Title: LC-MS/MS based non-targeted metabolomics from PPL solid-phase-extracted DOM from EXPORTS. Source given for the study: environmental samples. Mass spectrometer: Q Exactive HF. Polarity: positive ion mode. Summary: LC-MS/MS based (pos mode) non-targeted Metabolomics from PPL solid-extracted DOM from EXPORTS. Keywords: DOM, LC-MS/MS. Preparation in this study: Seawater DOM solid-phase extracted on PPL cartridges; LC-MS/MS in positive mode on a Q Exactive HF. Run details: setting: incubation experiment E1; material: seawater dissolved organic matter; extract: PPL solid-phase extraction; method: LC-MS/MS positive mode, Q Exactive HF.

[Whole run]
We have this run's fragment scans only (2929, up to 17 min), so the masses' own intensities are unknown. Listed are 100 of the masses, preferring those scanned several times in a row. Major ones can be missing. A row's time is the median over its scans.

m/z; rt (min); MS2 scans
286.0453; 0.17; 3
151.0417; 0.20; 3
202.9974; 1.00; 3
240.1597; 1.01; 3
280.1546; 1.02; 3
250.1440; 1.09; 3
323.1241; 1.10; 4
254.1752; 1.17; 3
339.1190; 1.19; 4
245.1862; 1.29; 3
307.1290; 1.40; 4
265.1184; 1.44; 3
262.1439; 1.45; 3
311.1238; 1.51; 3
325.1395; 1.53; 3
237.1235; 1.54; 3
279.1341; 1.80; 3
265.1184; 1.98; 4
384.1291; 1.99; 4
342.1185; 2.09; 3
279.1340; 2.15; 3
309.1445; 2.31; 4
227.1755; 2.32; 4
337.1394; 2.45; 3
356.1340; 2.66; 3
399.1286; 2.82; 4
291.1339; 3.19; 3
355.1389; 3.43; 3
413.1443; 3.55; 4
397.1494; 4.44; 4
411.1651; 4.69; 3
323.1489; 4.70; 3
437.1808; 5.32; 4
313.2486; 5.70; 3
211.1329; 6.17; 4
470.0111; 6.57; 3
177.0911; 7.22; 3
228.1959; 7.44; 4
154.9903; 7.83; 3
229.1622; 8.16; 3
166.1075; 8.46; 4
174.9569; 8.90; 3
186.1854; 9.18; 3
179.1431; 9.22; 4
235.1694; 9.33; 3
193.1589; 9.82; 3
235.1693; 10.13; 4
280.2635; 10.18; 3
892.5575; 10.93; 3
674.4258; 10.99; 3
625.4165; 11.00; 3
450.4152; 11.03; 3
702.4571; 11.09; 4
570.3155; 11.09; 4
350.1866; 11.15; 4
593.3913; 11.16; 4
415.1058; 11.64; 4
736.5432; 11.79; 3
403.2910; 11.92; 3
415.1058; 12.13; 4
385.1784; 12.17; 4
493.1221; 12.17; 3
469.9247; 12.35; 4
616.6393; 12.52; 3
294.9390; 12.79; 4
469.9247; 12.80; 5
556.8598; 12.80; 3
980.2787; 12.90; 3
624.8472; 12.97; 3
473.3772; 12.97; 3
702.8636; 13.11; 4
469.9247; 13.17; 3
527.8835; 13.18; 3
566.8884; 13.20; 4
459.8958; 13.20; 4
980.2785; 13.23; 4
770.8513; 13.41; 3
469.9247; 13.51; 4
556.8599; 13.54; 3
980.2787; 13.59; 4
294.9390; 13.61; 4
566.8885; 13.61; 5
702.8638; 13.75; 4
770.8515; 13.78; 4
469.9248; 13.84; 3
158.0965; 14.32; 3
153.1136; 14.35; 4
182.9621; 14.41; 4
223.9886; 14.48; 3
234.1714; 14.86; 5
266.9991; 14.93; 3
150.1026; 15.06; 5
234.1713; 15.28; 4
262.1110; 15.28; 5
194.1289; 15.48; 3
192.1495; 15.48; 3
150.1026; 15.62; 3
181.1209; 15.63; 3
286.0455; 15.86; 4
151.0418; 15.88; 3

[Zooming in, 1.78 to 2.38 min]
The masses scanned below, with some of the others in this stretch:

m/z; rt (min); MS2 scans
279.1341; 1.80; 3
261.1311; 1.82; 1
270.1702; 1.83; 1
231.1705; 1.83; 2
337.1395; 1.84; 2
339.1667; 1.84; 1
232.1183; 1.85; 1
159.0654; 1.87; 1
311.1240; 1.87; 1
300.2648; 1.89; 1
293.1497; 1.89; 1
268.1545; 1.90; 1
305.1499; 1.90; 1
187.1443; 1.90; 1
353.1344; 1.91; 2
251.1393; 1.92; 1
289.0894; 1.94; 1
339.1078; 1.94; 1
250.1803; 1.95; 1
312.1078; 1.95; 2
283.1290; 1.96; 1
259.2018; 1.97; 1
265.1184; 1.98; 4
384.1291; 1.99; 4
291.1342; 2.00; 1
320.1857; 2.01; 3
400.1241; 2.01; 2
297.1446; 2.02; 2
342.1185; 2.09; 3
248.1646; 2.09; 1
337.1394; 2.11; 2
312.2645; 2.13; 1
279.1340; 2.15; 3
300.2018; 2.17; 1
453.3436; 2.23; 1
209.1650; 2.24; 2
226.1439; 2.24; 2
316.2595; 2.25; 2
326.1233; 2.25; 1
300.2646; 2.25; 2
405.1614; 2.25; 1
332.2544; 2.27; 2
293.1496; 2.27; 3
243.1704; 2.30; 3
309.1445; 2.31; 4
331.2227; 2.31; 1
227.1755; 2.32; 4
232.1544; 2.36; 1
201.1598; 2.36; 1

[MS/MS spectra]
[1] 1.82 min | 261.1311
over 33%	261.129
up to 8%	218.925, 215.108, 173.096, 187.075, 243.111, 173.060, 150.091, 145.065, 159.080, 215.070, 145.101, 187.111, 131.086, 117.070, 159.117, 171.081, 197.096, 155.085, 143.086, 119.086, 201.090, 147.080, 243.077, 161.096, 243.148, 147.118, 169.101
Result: Low-mass fragments fit 159.117 C12H15+, 150.091 C9H12NO+, 147.118 C11H15+, 145.101 C11H13+, 145.065 C10H9O+, 143.086 C11H11+, 131.086 C10H11+, 119.086 C9H11+, 117.070 C9H9+. No formula scored well. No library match.

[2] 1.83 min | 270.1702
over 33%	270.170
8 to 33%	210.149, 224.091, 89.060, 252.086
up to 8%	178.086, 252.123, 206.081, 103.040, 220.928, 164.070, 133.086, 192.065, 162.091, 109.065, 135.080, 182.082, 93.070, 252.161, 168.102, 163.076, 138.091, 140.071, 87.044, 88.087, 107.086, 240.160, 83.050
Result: Tentative composition C14H24NO4+. Confidence 0.84.
Annotated peaks:
  83.050 = C5H7O+
  87.044 = C4H7O2+
  93.070 = C7H9+
  103.040 = C4H7O3+
  107.086 = C8H11+
  109.065 = C7H9O+
  135.080 = C9H11O+
  138.091 = C8H12NO+
  140.071 = C7H10NO2+
  168.102 = C9H14NO2+
  182.082 = C9H12NO3+ (C5H12O lost)
  210.149 = C12H20NO2+ (C2H4O2 lost)
  240.160 = C13H22NO3+ (CH2O lost)
  270.170 = C14H24NO4+ (precursor)

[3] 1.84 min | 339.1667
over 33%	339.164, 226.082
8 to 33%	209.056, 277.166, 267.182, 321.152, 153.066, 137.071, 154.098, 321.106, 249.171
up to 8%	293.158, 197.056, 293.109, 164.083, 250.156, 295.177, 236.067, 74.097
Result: Candidate ion formulas, none certain: C15H23N4O5+, score 0.83. Top candidate: [M+H]+ of C15H22N4O5. If C15H23N4O5+: fragment formulas: 295.177 C14H23N4O3+, 277.166 C14H21N4O2+, 267.182 C13H23N4O2+, 250.156 C13H20N3O2+, 236.067 C10H10N3O4+, 226.082 C9H12N3O4+, 209.056 C9H9N2O4+, 197.056 C8H9N2O4+, 164.083 C8H10N3O+, 154.098 C7H12N3O+, 153.066 C7H9N2O2+, 137.071 C7H9N2O+, 74.097 C4H12N+. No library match.

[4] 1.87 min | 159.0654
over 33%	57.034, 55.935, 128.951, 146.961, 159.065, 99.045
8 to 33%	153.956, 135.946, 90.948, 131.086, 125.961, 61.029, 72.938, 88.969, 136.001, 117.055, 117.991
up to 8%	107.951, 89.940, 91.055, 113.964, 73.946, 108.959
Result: Tentative composition C7H11O4+. Much of the strong signal is not assigned to this ion.

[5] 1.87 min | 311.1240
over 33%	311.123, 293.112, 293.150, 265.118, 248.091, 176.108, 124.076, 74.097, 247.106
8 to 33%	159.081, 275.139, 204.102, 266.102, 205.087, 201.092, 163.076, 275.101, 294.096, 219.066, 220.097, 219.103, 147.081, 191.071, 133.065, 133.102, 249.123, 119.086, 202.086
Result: Likely formula C14H18N2O6 ([M+H]+, ion C14H19N2O6+). Confidence 0.73.
Annotated peaks:
  74.097 = C4H12N+
  119.086 = C9H11+
  124.076 = C7H10NO+
  133.065 = C9H9O+
  133.102 = C10H13+
  147.081 = C10H11O+
  159.081 = C11H11O+
  163.076 = C10H11O2+
  176.108 = C11H14NO+
  191.071 = C11H11O3+
  201.092 = C13H13O2+
  202.086 = C12H12NO2+
  204.102 = C12H14NO2+
  205.087 = C12H13O3+
  219.066 = C12H11O4+ (C2H8N2O2 lost)
  219.103 = C13H15O3+ (CH4N2O3 lost)
  220.097 = C12H14NO3+ (C2H5NO3 lost)
  249.123 = C13H17N2O3+ (CH2O3 lost)
  266.102 = C13H16NO5+ (CH3NO lost)
  311.123 = C14H19N2O6+ (precursor)

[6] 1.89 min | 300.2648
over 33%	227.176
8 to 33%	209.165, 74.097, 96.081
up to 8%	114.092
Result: Tentative composition C16H34N3O2+. Confidence 0.67.
Annotated peaks:
  74.097 = C4H12N+
  96.081 = C6H10N+
  114.092 = C6H12NO+
  227.176 = C12H23N2O2+ (C4H11N lost)

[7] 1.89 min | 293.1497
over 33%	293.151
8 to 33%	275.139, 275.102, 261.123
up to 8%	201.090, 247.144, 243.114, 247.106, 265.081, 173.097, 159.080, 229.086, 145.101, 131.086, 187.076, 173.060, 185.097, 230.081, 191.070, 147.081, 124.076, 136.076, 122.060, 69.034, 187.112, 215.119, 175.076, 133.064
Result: Tentative composition C15H21N2O4+. Confidence 0.68.
Chance of each structure for C15H20N2O4 [M+H]+:
  19% Epiderstatin, CC1CC(C)C(O)=NC1=CC(=O)CC1CC(=O)N=C(O)C1
  81% not listed
Annotated peaks:
  69.034 = C4H5O+
  122.060 = C7H8NO+
  124.076 = C7H10NO+
  131.086 = C10H11+
  136.076 = C8H10NO+
  145.101 = C11H13+
  147.081 = C10H11O+
  159.080 = C11H11O+
  173.060 = C11H9O2+
  173.097 = C12H13O+
  175.076 = C11H11O2+
  185.097 = C13H13O+
  187.076 = C12H11O2+
  187.112 = C13H15O+
  215.119 = C13H15N2O+ (C2H6O3 lost)
  229.086 = C14H13O3+
  230.081 = C13H12NO3+
  243.114 = C14H15N2O2+
  261.123 = C14H17N2O3+ (CH4O lost)
  275.139 = C15H19N2O3+ (H2O lost)
  293.151 = C15H21N2O4+ (precursor)

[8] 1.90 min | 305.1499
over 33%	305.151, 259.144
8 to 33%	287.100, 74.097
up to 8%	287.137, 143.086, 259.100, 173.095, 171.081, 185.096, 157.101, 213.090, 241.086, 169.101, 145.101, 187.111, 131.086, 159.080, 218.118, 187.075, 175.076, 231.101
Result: Likely formula C16H20N2O4 ([M+H]+, ion C16H21N2O4+). Confidence 0.76.
Annotated peaks:
  74.097 = C4H12N+
  131.086 = C10H11+
  143.086 = C11H11+
  145.101 = C11H13+
  157.101 = C12H13+
  159.080 = C11H11O+
  169.101 = C13H13+
  171.081 = C12H11O+
  175.076 = C11H11O2+
  185.096 = C13H13O+
  187.075 = C12H11O2+
  187.111 = C13H15O+
  218.118 = C13H16NO2+ (C3H5NO2 lost)
  231.101 = C14H15O3+ (C2H6N2O lost)
  241.086 = C15H13O3+
  259.144 = C15H19N2O2+ (CH2O2 lost)
  305.151 = C16H21N2O4+ (precursor)

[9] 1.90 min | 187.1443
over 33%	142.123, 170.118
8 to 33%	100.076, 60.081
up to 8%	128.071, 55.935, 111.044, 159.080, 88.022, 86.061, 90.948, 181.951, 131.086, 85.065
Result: Tentatively N'-propylhexanediamide, CCCNC(=O)CCCCC(N)=O (C9H18N2O2, [M+H]+). Confidence 0.56. Likely class: Fatty Acyls.
Chance of each structure for C9H18N2O2 [M+H]+:
  56% N'-propylhexanediamide, CCCNC(=O)CCCCC(N)=O
  44% not listed
Annotated peaks:
  60.081 = C3H10N+
  85.065 = C5H9O+
  86.061 = C4H8NO+
  100.076 = C5H10NO+ (C4H9NO lost)
  128.071 = C6H10NO2+ (C3H9N lost)
  142.123 = C8H16NO+ (CH3NO lost)
  170.118 = C9H16NO2+ (NH3 lost)

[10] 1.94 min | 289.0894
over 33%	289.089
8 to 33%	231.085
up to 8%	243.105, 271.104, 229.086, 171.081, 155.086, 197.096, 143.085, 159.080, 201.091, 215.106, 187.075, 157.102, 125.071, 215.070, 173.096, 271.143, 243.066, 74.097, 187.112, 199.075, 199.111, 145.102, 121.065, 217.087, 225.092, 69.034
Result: Low-mass fragments fit 159.080 C11H11O+, 157.102 C12H13+, 155.086 C12H11+, 143.085 C11H11+, 125.071 C6H9N2O+, 121.065 C8H9O+, 74.097 C4H12N+, 69.034 C4H5O+. No formula scored well. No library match.

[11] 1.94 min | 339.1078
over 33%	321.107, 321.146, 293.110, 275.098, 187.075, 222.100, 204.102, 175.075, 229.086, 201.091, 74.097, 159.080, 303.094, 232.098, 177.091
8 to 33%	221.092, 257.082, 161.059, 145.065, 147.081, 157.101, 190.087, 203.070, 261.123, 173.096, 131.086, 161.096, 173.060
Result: Low-mass fragments fit 173.096 C12H13O+, 147.081 C10H11O+, 131.086 C10H11+, 74.097 C4H12N+. No formula scored well. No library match.

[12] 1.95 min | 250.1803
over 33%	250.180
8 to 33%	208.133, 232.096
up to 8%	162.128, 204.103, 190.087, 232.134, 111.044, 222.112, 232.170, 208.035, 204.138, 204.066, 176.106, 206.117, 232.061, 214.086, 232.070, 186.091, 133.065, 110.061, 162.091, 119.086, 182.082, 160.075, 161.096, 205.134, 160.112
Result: Likely formula C15H23NO2 ([M+H]+, ion C15H24NO2+). Confidence 0.72.
Annotated peaks:
  110.061 = C6H8NO+
  111.044 = C6H7O2+
  119.086 = C9H11+
  133.065 = C9H9O+
  160.112 = C11H14N+ (C4H10O2 lost)
  161.096 = C11H13O+ (C4H11NO lost)
  162.128 = C11H16N+ (C4H8O2 lost)
  204.138 = C13H18NO+ (C2H6O lost)
  208.133 = C12H18NO2+ (C3H6 lost)
  232.170 = C15H22NO+ (H2O lost)
  250.180 = C15H24NO2+ (precursor)

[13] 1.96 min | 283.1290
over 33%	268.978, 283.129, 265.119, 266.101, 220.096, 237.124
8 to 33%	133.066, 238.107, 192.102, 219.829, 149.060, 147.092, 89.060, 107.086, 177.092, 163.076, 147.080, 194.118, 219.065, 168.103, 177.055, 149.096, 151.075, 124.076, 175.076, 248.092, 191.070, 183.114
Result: Tentative composition C13H19N2O5+. Confidence 0.55.
Annotated peaks:
  89.060 = C4H9O2+
  107.086 = C8H11+
  124.076 = C7H10NO+
  133.066 = C9H9O+
  147.080 = C10H11O+
  147.092 = C9H11N2+
  149.060 = C9H9O2+
  149.096 = C10H13O+
  151.075 = C9H11O2+
  163.076 = C10H11O2+
  168.103 = C9H14NO2+
  175.076 = C11H11O2+
  177.055 = C10H9O3+
  177.092 = C11H13O2+
  183.114 = C9H15N2O2+
  192.102 = C11H14NO2+ (C2H5NO3 lost)
  194.118 = C11H16NO2+ (C2H3NO3 lost)
  219.065 = C12H11O4+
  220.096 = C12H14NO3+ (CH5NO2 lost)
  237.124 = C12H17N2O3+ (CH2O2 lost)
  238.107 = C12H16NO4+ (CH3NO lost)
  248.092 = C13H14NO4+ (H2O + NH3 lost)
  265.119 = C13H17N2O4+ (H2O lost)
  283.129 = C13H19N2O5+ (precursor)

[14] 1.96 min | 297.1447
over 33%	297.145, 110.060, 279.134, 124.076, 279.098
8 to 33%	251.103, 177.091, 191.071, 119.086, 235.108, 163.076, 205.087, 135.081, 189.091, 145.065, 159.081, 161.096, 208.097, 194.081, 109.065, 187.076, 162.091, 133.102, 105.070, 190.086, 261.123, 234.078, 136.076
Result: Tentative composition C14H21N2O5+. This scan alone may not settle the call. Confidence 0.79.
Annotated peaks:
  105.070 = C8H9+
  109.065 = C7H9O+
  110.060 = C6H8NO+
  119.086 = C9H11+
  124.076 = C7H10NO+
  133.102 = C10H13+
  135.081 = C9H11O+
  136.076 = C8H10NO+
  145.065 = C10H9O+
  159.081 = C11H11O+
  161.096 = C11H13O+
  162.091 = C10H12NO+
  163.076 = C10H11O2+
  177.091 = C11H13O2+
  187.076 = C12H11O2+
  189.091 = C12H13O2+
  190.086 = C11H12NO2+
  191.071 = C11H11O3+
  194.081 = C10H12NO3+
  205.087 = C12H13O3+ (C2H8N2O2 lost)
  208.097 = C11H14NO3+ (C3H7NO2 lost)
  234.078 = C12H12NO4+
  235.108 = C12H15N2O3+ (C2H6O2 lost)
  251.103 = C12H15N2O4+ (C2H6O lost)
  279.134 = C14H19N2O4+ (H2O lost)
  297.145 = C14H21N2O5+ (precursor)

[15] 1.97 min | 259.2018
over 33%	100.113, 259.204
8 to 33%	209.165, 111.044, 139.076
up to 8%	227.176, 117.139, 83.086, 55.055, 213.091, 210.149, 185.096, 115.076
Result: Tentatively 7-(6-aminohexylamino)-7-oxoheptanoic acid, NCCCCCCNC(=O)CCCCCC(=O)O (C13H26N2O3, [M+H]+). Confidence 0.62.
Chance of each structure for C13H26N2O3 [M+H]+:
  62% 7-(6-aminohexylamino)-7-oxoheptanoic acid, NCCCCCCNC(=O)CCCCCC(=O)O
  8% methyl 6-(6-aminohexylamino)-6-oxohexanoate, COC(=O)CCCCC(=O)NCCCCCCN
  30% not listed
Annotated peaks:
  55.055 = C4H7+
  83.086 = C6H11+
  100.113 = C6H14N+
  111.044 = C6H7O2+
  115.076 = C6H11O2+
  117.139 = C6H17N2+
  139.076 = C8H11O2+
  209.165 = C12H21N2O+
  210.149 = C12H20NO2+
  227.176 = C12H23N2O2+ (CH4O lost)
  259.204 = C13H27N2O3+ (precursor)

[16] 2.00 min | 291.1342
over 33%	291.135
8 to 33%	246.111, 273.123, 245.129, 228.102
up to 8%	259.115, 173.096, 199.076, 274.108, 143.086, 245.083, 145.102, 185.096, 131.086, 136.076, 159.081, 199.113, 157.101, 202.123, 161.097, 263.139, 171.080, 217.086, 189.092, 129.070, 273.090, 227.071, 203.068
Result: Ion formula C15H19N2O4+; adduct and structure open. Confidence 0.99.
Annotated peaks:
  129.070 = C10H9+
  131.086 = C10H11+
  136.076 = C8H10NO+
  143.086 = C11H11+
  145.102 = C11H13+
  157.101 = C12H13+
  159.081 = C11H11O+
  161.097 = C11H13O+
  171.080 = C12H11O+
  173.096 = C12H13O+
  185.096 = C13H13O+
  189.092 = C12H13O2+
  199.076 = C13H11O2+ (C2H8N2O2 lost)
  199.113 = C14H15O+ (CH4N2O3 lost)
  202.123 = C13H16NO+ (C2H3NO3 lost)
  217.086 = C13H13O3+ (C2H6N2O lost)
  227.071 = C14H11O3+
  228.102 = C14H14NO2+ (CH5NO2 lost)
  245.129 = C14H17N2O2+ (CH2O2 lost)
  274.108 = C15H16NO4+ (NH3 lost)
  291.135 = C15H19N2O4+ (precursor)

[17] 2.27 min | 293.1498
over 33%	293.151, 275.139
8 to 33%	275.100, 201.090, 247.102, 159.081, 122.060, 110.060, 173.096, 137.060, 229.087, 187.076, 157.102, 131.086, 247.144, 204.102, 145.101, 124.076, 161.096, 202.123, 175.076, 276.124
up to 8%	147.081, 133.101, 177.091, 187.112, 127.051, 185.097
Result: Likely formula C15H20N2O4 ([M+H]+, ion C15H21N2O4+). Confidence 0.84.
Annotated peaks:
  110.060 = C6H8NO+
  122.060 = C7H8NO+
  124.076 = C7H10NO+
  127.051 = C5H7N2O2+
  131.086 = C10H11+
  133.101 = C10H13+
  137.060 = C8H9O2+
  145.101 = C11H13+
  147.081 = C10H11O+
  157.102 = C12H13+
  159.081 = C11H11O+
  161.096 = C11H13O+
  173.096 = C12H13O+
  175.076 = C11H11O2+
  177.091 = C11H13O2+
  185.097 = C13H13O+
  187.076 = C12H11O2+
  187.112 = C13H15O+
  202.123 = C13H16NO+ (C2H5NO3 lost)
  204.102 = C12H14NO2+ (C3H7NO2 lost)
  229.087 = C14H13O3+
  247.144 = C14H19N2O2+ (CH2O2 lost)
  275.139 = C15H19N2O3+ (H2O lost)
  276.124 = C15H18NO4+ (NH3 lost)
  293.151 = C15H21N2O4+ (precursor)

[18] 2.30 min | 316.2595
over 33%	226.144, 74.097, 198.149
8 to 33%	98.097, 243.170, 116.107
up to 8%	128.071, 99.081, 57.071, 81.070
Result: Tentative composition C16H34N3O3+. This ion alone may not settle the call. Confidence 0.58.
Annotated peaks:
  57.071 = C4H9+
  74.097 = C4H12N+
  81.070 = C6H9+
  98.097 = C6H12N+
  99.081 = C6H11O+
  116.107 = C6H14NO+
  128.071 = C6H10NO2+
  198.149 = C11H20NO2+
  243.170 = C12H23N2O3+ (C4H11N lost)

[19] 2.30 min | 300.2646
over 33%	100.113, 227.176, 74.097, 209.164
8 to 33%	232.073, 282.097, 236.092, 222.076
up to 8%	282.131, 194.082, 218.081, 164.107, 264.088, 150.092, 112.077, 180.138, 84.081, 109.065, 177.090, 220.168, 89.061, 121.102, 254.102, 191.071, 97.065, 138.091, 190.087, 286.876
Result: Low-mass fragments fit 100.113 C6H14N+, 84.081 C5H10N+, 74.097 C4H12N+. Candidate ion formulas, none certain: C16H34N3O2+, score 0.25. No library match.

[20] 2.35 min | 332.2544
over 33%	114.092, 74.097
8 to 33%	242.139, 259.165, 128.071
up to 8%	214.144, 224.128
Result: Tentative composition C16H34N3O4+. Confidence 0.61.
Annotated peaks:
  74.097 = C4H12N+
  114.092 = C6H12NO+
  128.071 = C6H10NO2+
  214.144 = C11H20NO3+
  259.165 = C12H23N2O4+ (C4H11N lost)

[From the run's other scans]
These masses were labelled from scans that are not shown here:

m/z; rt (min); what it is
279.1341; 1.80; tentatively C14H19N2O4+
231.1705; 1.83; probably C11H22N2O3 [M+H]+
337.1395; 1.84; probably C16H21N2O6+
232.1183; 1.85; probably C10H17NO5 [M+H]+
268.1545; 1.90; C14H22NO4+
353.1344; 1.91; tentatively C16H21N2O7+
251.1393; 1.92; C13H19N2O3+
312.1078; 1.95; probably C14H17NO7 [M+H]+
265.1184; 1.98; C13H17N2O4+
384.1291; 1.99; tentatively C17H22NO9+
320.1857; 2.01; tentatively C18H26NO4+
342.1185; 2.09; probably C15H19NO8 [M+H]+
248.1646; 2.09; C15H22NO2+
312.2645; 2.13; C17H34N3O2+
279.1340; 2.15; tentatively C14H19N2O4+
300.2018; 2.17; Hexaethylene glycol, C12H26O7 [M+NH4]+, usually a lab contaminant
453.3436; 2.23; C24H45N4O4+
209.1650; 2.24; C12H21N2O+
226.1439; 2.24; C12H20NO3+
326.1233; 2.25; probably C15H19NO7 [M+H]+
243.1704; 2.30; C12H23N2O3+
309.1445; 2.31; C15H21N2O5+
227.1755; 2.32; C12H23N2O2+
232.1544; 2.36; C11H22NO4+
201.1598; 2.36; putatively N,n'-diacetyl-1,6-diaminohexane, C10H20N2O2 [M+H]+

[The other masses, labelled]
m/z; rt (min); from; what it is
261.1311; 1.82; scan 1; unknown
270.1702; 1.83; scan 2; tentatively C14H24NO4+
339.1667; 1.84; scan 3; unknown
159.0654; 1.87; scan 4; tentatively C7H11O4+ (the spectrum may be mixed)
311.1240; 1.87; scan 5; probably C14H18N2O6 [M+H]+
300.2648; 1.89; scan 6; tentatively C16H34N3O2+
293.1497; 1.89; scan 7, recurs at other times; tentatively C15H21N2O4+ (perhaps background, or a peak's tail)
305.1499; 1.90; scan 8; probably C16H20N2O4 [M+H]+
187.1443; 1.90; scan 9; tentatively N'-propylhexanediamide, C9H18N2O2 [M+H]+, usually a lab contaminant
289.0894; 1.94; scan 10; unknown
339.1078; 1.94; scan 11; unknown
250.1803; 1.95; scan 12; probably C15H23NO2 [M+H]+
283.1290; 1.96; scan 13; tentatively C13H19N2O5+
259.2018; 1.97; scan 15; tentatively 7-(6-aminohexylamino)-7-oxoheptanoic acid, C13H26N2O3 [M+H]+, usually a lab contaminant
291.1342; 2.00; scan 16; C15H19N2O4+
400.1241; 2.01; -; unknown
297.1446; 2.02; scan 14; tentatively C14H21N2O5+
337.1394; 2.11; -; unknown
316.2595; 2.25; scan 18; tentatively C16H34N3O3+
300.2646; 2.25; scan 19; unknown
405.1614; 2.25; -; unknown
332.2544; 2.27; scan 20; tentatively C16H34N3O4+
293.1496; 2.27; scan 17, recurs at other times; probably C15H20N2O4 [M+H]+ (perhaps background, or a peak's tail)
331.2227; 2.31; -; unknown